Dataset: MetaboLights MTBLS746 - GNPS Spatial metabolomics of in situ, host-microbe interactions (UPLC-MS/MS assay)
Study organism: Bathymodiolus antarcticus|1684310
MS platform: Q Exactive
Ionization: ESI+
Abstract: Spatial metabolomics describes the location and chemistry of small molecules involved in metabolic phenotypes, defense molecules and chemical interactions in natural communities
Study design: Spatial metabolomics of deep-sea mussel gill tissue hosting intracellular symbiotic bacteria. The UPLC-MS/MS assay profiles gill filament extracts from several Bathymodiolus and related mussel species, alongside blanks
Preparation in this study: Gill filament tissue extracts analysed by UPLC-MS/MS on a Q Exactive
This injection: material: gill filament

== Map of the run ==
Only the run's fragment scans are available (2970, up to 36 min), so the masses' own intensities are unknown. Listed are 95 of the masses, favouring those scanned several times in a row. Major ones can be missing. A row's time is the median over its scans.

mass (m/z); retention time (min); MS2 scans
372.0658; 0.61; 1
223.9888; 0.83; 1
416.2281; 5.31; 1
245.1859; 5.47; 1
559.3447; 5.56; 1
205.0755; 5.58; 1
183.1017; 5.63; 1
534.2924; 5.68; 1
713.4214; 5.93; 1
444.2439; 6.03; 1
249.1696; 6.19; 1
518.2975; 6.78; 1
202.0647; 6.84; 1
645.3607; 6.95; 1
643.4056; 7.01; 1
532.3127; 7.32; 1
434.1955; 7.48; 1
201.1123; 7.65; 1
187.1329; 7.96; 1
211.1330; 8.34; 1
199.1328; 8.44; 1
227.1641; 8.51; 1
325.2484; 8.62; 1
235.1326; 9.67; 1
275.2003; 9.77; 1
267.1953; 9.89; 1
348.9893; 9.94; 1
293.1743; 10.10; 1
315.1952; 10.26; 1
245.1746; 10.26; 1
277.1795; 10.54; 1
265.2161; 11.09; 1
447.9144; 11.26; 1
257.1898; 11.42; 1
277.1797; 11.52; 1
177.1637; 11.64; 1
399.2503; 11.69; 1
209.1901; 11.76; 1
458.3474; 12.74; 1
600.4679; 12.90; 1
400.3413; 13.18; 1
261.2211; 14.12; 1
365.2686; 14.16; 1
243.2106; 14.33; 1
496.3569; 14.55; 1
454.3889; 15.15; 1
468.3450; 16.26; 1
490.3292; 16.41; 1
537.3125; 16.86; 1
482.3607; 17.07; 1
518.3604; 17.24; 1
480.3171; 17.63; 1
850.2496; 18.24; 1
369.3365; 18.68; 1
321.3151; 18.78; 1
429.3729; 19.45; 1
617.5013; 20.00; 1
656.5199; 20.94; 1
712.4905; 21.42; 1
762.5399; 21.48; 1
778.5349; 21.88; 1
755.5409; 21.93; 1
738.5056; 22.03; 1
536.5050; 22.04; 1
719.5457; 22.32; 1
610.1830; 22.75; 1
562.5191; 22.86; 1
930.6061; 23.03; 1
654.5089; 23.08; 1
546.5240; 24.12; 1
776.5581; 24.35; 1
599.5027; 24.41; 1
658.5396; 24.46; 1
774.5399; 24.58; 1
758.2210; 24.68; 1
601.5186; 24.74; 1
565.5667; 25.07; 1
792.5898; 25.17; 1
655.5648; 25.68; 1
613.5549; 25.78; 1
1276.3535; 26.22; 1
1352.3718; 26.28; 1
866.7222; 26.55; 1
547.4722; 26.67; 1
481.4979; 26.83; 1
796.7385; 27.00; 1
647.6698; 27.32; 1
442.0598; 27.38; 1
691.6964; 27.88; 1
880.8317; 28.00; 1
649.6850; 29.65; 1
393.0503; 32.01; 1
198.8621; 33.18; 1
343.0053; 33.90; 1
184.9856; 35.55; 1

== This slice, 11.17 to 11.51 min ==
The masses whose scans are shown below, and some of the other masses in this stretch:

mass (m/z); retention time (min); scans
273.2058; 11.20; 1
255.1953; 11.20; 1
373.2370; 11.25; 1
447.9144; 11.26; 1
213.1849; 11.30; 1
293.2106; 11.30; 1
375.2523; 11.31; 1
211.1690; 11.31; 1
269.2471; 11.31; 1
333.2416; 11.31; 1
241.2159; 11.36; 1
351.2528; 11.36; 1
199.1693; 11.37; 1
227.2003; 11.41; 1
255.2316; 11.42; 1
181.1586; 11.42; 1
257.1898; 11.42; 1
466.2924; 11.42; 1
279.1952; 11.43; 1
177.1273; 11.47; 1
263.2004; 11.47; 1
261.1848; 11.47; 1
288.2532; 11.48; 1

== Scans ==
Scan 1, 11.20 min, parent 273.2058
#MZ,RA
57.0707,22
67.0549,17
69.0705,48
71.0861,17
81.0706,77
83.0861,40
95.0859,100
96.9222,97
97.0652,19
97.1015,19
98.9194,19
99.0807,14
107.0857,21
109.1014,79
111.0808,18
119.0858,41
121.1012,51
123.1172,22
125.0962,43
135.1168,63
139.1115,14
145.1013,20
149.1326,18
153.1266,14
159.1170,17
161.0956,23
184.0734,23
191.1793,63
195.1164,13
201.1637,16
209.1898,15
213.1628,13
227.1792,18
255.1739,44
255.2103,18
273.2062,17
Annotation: Losses from the precursor: CH2O2 + H2O to 209.1898. Fragments: 191.1793 C14H23+, 109.1014 C8H13+, 95.0859 C7H11+, 81.0706 C6H9+. Tentatively Pentadecanedioic acid, O=C(O)CCCCCCCCCCCCCC(=O)O or a related isomer (C15H28O4, [M+H]+). (p = 0.67)

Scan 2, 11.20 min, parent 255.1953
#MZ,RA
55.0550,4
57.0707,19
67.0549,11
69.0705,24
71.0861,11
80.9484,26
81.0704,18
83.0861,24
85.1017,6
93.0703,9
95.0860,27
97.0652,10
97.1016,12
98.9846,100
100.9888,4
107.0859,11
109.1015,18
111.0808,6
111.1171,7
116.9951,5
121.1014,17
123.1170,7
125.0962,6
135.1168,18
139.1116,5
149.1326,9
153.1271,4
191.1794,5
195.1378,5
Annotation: Comes out with scan 1, and the two masses fit one molecule, C15H28O4, as [M+H]+ there and [M+H-H2O]+ here. That would make the ion C15H27O3+.
Structure candidates for C15H26O3 [M+H]+, most likely first:
6-Acetoxydihydrotheaspirane, CC(=O)OC1(C)CCCC(C)(C)C12CCC(C)O2: 0.05
oxacyclohexadecane-2,12-dione, O=C1CCCCCCCCCC(=O)OCCCC1: 0.05
Oxacyclohexadecane-2,13-dione, O=C1CCCCCCCCCCC(=O)OCCC1: 0.04
something else: 0.86

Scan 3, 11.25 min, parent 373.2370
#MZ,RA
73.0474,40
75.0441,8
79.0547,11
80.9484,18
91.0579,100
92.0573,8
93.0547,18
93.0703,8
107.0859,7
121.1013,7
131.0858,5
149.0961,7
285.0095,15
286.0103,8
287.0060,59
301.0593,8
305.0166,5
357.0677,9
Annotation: Low-mass fragments fit 149.0961 C10H13O+, 93.0703 C7H9+, 93.0547 C3H9O3+, 79.0547 C6H7+, 75.0441 C3H7O2+.

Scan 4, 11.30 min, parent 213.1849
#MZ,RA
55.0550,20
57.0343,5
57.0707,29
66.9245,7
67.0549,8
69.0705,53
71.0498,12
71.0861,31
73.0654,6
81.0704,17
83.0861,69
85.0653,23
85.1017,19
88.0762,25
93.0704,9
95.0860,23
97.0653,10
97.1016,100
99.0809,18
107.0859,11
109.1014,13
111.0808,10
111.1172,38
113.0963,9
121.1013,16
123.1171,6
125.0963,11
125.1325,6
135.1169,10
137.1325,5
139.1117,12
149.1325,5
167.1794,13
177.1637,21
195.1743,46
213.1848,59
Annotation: Ion formula C13H25O2+; adduct and structure open. (p = 1.00).
Structure candidates, most likely first:
13-Hydroxytridecanoic acid, O=C(O)CCCCCCCCCCCCO as [M+H-H2O]+: 0.04
delta-Tridecalactone, CCCCCCCCC1CCCC(=O)O1 as [M+H]+: 0.04
8-hydroxytridecanoic acid, CCCCCC(O)CCCCCCC(=O)O as [M+H-H2O]+: 0.03
something else: 0.89

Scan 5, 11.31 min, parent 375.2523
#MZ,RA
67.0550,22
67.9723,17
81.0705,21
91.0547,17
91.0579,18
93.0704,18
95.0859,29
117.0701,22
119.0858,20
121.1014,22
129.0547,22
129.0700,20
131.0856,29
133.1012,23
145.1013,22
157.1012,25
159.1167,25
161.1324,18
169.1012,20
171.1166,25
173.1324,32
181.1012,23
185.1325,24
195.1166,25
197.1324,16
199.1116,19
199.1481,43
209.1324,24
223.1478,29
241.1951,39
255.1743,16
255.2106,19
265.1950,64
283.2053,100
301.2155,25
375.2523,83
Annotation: Peaks explained: 265.1950 C20H25+, 241.1951 C18H25+, 199.1481 C15H19+. Ion formula C23H35O4+; adduct and structure open. (p = 1.00)

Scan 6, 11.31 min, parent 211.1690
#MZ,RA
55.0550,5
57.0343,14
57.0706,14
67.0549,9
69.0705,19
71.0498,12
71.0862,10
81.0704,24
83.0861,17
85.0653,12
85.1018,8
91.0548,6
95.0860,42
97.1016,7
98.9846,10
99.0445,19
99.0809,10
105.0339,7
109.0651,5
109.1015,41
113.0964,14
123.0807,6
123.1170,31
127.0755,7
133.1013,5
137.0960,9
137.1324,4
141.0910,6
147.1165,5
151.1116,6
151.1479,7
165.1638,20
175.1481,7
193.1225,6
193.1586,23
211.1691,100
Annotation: Assigned product ions: 193.1586 C13H21O+, 165.1638 C12H21+, 123.1170 C9H15+, 109.1015 C8H13+, 95.0860 C7H11+, 81.0704 C6H9+. Ion formula C13H23O2+; adduct and structure open. (p = 1.00)

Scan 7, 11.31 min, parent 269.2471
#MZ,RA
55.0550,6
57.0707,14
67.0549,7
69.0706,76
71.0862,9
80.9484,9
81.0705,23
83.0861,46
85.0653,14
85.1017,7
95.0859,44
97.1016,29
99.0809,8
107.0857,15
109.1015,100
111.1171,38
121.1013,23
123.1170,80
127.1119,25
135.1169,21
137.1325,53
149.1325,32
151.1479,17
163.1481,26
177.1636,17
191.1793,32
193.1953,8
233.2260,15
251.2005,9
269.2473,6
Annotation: Losses from the precursor: 2 H2O to 233.2260. Likely formula C17H32O2 ([M+H]+, ion C17H33O2+). (p = 0.86).
Structure candidates for C17H32O2 [M+H]+, most likely first:
CC(O)CC1C(C)(O)CCC2C(C)(C)CCCC21C: 0.16
something else: 0.84

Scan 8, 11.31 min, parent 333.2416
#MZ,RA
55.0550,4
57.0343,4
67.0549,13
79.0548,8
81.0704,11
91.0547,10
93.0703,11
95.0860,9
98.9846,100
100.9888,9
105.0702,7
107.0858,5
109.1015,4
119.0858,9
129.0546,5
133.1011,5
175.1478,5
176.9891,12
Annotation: Fragments: 119.0858 C9H11+, 95.0860 C7H11+, 93.0703 C7H9+, 91.0547 C7H7+, 81.0704 C6H9+, 67.0549 C5H7+. Ion formula C21H33O3+; adduct and structure open. Much of the strong signal is not assigned to this ion.

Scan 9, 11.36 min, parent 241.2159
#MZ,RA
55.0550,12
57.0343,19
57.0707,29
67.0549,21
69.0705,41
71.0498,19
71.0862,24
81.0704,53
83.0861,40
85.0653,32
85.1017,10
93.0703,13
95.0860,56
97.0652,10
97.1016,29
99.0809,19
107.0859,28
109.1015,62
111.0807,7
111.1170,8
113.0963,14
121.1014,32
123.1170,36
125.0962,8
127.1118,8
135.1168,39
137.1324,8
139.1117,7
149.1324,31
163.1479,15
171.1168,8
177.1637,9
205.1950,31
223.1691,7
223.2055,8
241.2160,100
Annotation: Ion formula C15H29O2+; adduct and structure open. (p = 0.99)

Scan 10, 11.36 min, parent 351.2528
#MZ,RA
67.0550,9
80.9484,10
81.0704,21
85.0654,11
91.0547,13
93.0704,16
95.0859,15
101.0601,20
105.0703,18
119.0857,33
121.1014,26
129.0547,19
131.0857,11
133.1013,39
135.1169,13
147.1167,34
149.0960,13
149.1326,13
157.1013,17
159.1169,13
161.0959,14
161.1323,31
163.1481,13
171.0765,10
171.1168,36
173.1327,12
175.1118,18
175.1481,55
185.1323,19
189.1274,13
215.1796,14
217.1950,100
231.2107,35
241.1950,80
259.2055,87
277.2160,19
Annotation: Fragments: 259.2055 C18H27O+, 217.1950 C16H25+. Likely the lipid MG 18:4 (C21H34O4, [M+H]+). (p = 0.70)

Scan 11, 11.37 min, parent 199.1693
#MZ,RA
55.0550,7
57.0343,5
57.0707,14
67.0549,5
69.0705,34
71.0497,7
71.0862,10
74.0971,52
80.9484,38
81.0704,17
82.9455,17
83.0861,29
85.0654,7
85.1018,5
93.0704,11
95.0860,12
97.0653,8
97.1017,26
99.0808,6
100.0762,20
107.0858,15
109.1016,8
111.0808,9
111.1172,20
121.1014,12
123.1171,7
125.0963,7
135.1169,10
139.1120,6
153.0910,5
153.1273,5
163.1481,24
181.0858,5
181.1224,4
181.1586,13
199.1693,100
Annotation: Losses from the precursor: H2O to 181.1586, 2 H2O to 163.1481. Likely formula C12H22O2 ([M+H]+, ion C12H23O2+). (p = 0.96)

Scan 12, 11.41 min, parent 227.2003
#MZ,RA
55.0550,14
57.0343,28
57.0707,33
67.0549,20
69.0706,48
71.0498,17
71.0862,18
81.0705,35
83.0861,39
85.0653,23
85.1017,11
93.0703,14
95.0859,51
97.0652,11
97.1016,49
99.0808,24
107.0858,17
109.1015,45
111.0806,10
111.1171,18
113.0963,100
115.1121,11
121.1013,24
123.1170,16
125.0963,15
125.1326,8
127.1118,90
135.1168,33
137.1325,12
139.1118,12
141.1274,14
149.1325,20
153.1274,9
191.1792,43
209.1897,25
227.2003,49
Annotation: Fragments: 127.1118 C8H15O+, 113.0963 C7H13O+, 95.0859 C7H11+. Ion formula C14H27O2+; adduct and structure open. (p = 1.00) Class: Fatty Acyls.

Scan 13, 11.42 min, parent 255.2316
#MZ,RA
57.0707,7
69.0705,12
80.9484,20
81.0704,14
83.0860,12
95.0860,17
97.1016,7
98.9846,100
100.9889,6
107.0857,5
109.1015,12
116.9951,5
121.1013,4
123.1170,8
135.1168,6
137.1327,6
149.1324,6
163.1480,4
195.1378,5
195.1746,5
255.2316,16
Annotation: Ion formula C16H31O2+; adduct and structure open. Much of the strong signal is not assigned to this ion.

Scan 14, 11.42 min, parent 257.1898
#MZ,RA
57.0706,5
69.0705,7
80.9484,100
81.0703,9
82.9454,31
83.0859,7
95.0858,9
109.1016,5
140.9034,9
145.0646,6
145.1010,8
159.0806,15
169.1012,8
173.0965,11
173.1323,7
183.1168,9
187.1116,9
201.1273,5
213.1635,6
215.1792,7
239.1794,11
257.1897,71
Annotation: Losses from the precursor: H2O to 239.1794. Fragment formulas: 239.1794 C18H23+, 173.0965 C12H13O+, 159.0806 C11H11O+, 95.0858 C7H11+. Tentative composition C18H25O+. Much of the strong signal is not assigned to this ion.

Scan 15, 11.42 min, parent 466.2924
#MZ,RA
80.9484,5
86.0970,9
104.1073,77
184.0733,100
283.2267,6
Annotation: [M+H]+ of LPC 14:1, C22H44NO7P (rule-based lipid annotation).

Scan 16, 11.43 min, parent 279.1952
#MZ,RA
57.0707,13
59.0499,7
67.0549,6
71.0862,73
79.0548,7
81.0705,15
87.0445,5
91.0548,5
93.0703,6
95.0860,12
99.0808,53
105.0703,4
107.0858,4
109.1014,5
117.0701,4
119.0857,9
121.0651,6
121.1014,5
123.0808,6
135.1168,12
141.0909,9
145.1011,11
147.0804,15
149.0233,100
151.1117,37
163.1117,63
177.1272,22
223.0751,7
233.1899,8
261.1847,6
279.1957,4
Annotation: Assigned product ions: 177.1272 C12H17O+, 163.1117 C11H15O+, 151.1117 C10H15O+, 147.0804 C10H11O+, 99.0808 C6H11O+, 71.0862 C5H11+. Ion formula C17H27O3+; adduct and structure open. (p = 0.99)

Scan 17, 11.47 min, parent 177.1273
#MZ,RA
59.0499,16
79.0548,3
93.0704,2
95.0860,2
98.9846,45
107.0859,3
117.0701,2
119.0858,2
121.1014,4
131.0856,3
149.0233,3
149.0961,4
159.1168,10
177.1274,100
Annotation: Losses from the precursor: H2O to 159.1168. Ion formula C12H17O+; adduct and structure open.

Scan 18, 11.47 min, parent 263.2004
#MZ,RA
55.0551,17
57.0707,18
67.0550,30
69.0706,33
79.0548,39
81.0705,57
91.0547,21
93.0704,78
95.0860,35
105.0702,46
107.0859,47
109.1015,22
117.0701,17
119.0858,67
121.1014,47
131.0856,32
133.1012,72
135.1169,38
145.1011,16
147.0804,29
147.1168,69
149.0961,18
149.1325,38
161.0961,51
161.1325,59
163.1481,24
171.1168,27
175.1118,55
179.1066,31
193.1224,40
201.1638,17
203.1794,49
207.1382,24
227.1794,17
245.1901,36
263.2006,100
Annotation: Losses from the precursor: H2O to 245.1901, 2 H2O to 227.1794, C4H8 to 207.1382, C2H4O2 to 203.1794. A weak lead: FA 17:3;O, C17H28O3, [M+H-H2O]+. (p = 0.68)

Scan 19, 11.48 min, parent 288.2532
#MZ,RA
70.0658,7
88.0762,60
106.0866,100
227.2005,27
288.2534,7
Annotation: Peaks explained: 227.2005 C14H27O2+, 106.0866 C4H12NO2+, 88.0762 C4H10NO+, 70.0658 C4H8N+. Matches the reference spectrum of Lauryl diethanolamide. Formula C16H33NO3, ion [M+H]+, structure N(CCO)(CCO)C(=O)CCCCCCCCCCC. Branching and double-bond position are not determined by this spectrum.

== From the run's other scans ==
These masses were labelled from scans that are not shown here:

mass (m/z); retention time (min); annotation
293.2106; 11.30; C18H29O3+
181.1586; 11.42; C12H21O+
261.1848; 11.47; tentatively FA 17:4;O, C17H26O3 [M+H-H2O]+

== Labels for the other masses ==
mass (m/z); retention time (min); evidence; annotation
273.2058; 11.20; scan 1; tentatively Pentadecanedioic acid or an isomer, C15H28O4 [M+H]+
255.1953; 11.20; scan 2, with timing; probably [M+H-H2O]+ of the molecule that gives 273.2058 (tentatively Pentadecanedioic acid or an isomer)
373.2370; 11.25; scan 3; unknown
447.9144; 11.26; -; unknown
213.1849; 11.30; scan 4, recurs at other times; C13H25O2+ (perhaps background, or a peak's tail)
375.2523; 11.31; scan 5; C23H35O4+
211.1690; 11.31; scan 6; C13H23O2+
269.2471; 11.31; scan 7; probably C17H32O2 [M+H]+
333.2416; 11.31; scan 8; probably C21H33O3+ (the spectrum may be mixed)
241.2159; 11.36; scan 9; C15H29O2+
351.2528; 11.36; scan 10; likely MG 18:4, C21H34O4 [M+H]+
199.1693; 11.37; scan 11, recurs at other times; probably C12H22O2 [M+H]+ (perhaps background, or a peak's tail)
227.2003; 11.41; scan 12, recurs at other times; C14H27O2+ (perhaps background, or a peak's tail)
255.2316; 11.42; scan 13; probably C16H31O2+ (the spectrum may be mixed)
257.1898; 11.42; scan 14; tentatively C18H25O+ (the spectrum may be mixed)
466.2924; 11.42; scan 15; LPC 14:1, C22H44NO7P [M+H]+
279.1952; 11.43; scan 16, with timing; probably [M+H]+ of the molecule that gives 261.1848 (tentatively FA 17:4;O)
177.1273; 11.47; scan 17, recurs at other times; probably C12H17O+ (perhaps background, or a peak's tail)
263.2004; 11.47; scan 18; tentatively FA 17:3;O, C17H28O3 [M+H-H2O]+
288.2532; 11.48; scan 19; putatively Lauryl diethanolamide or an isomer, C16H33NO3 [M+H]+, usually a lab contaminant

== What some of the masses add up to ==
- At 11.20 min, 2 masses probably come from one molecule, tentatively Pentadecanedioic acid or an isomer (C15H28O4): 273.2058 [M+H]+ and 255.1953 [M+H-H2O]+.
- At 11.47 min, 2 masses probably come from one molecule, tentatively FA 17:4;O (C17H26O3): 261.1848 [M+H-H2O]+ and 279.1952 [M+H]+.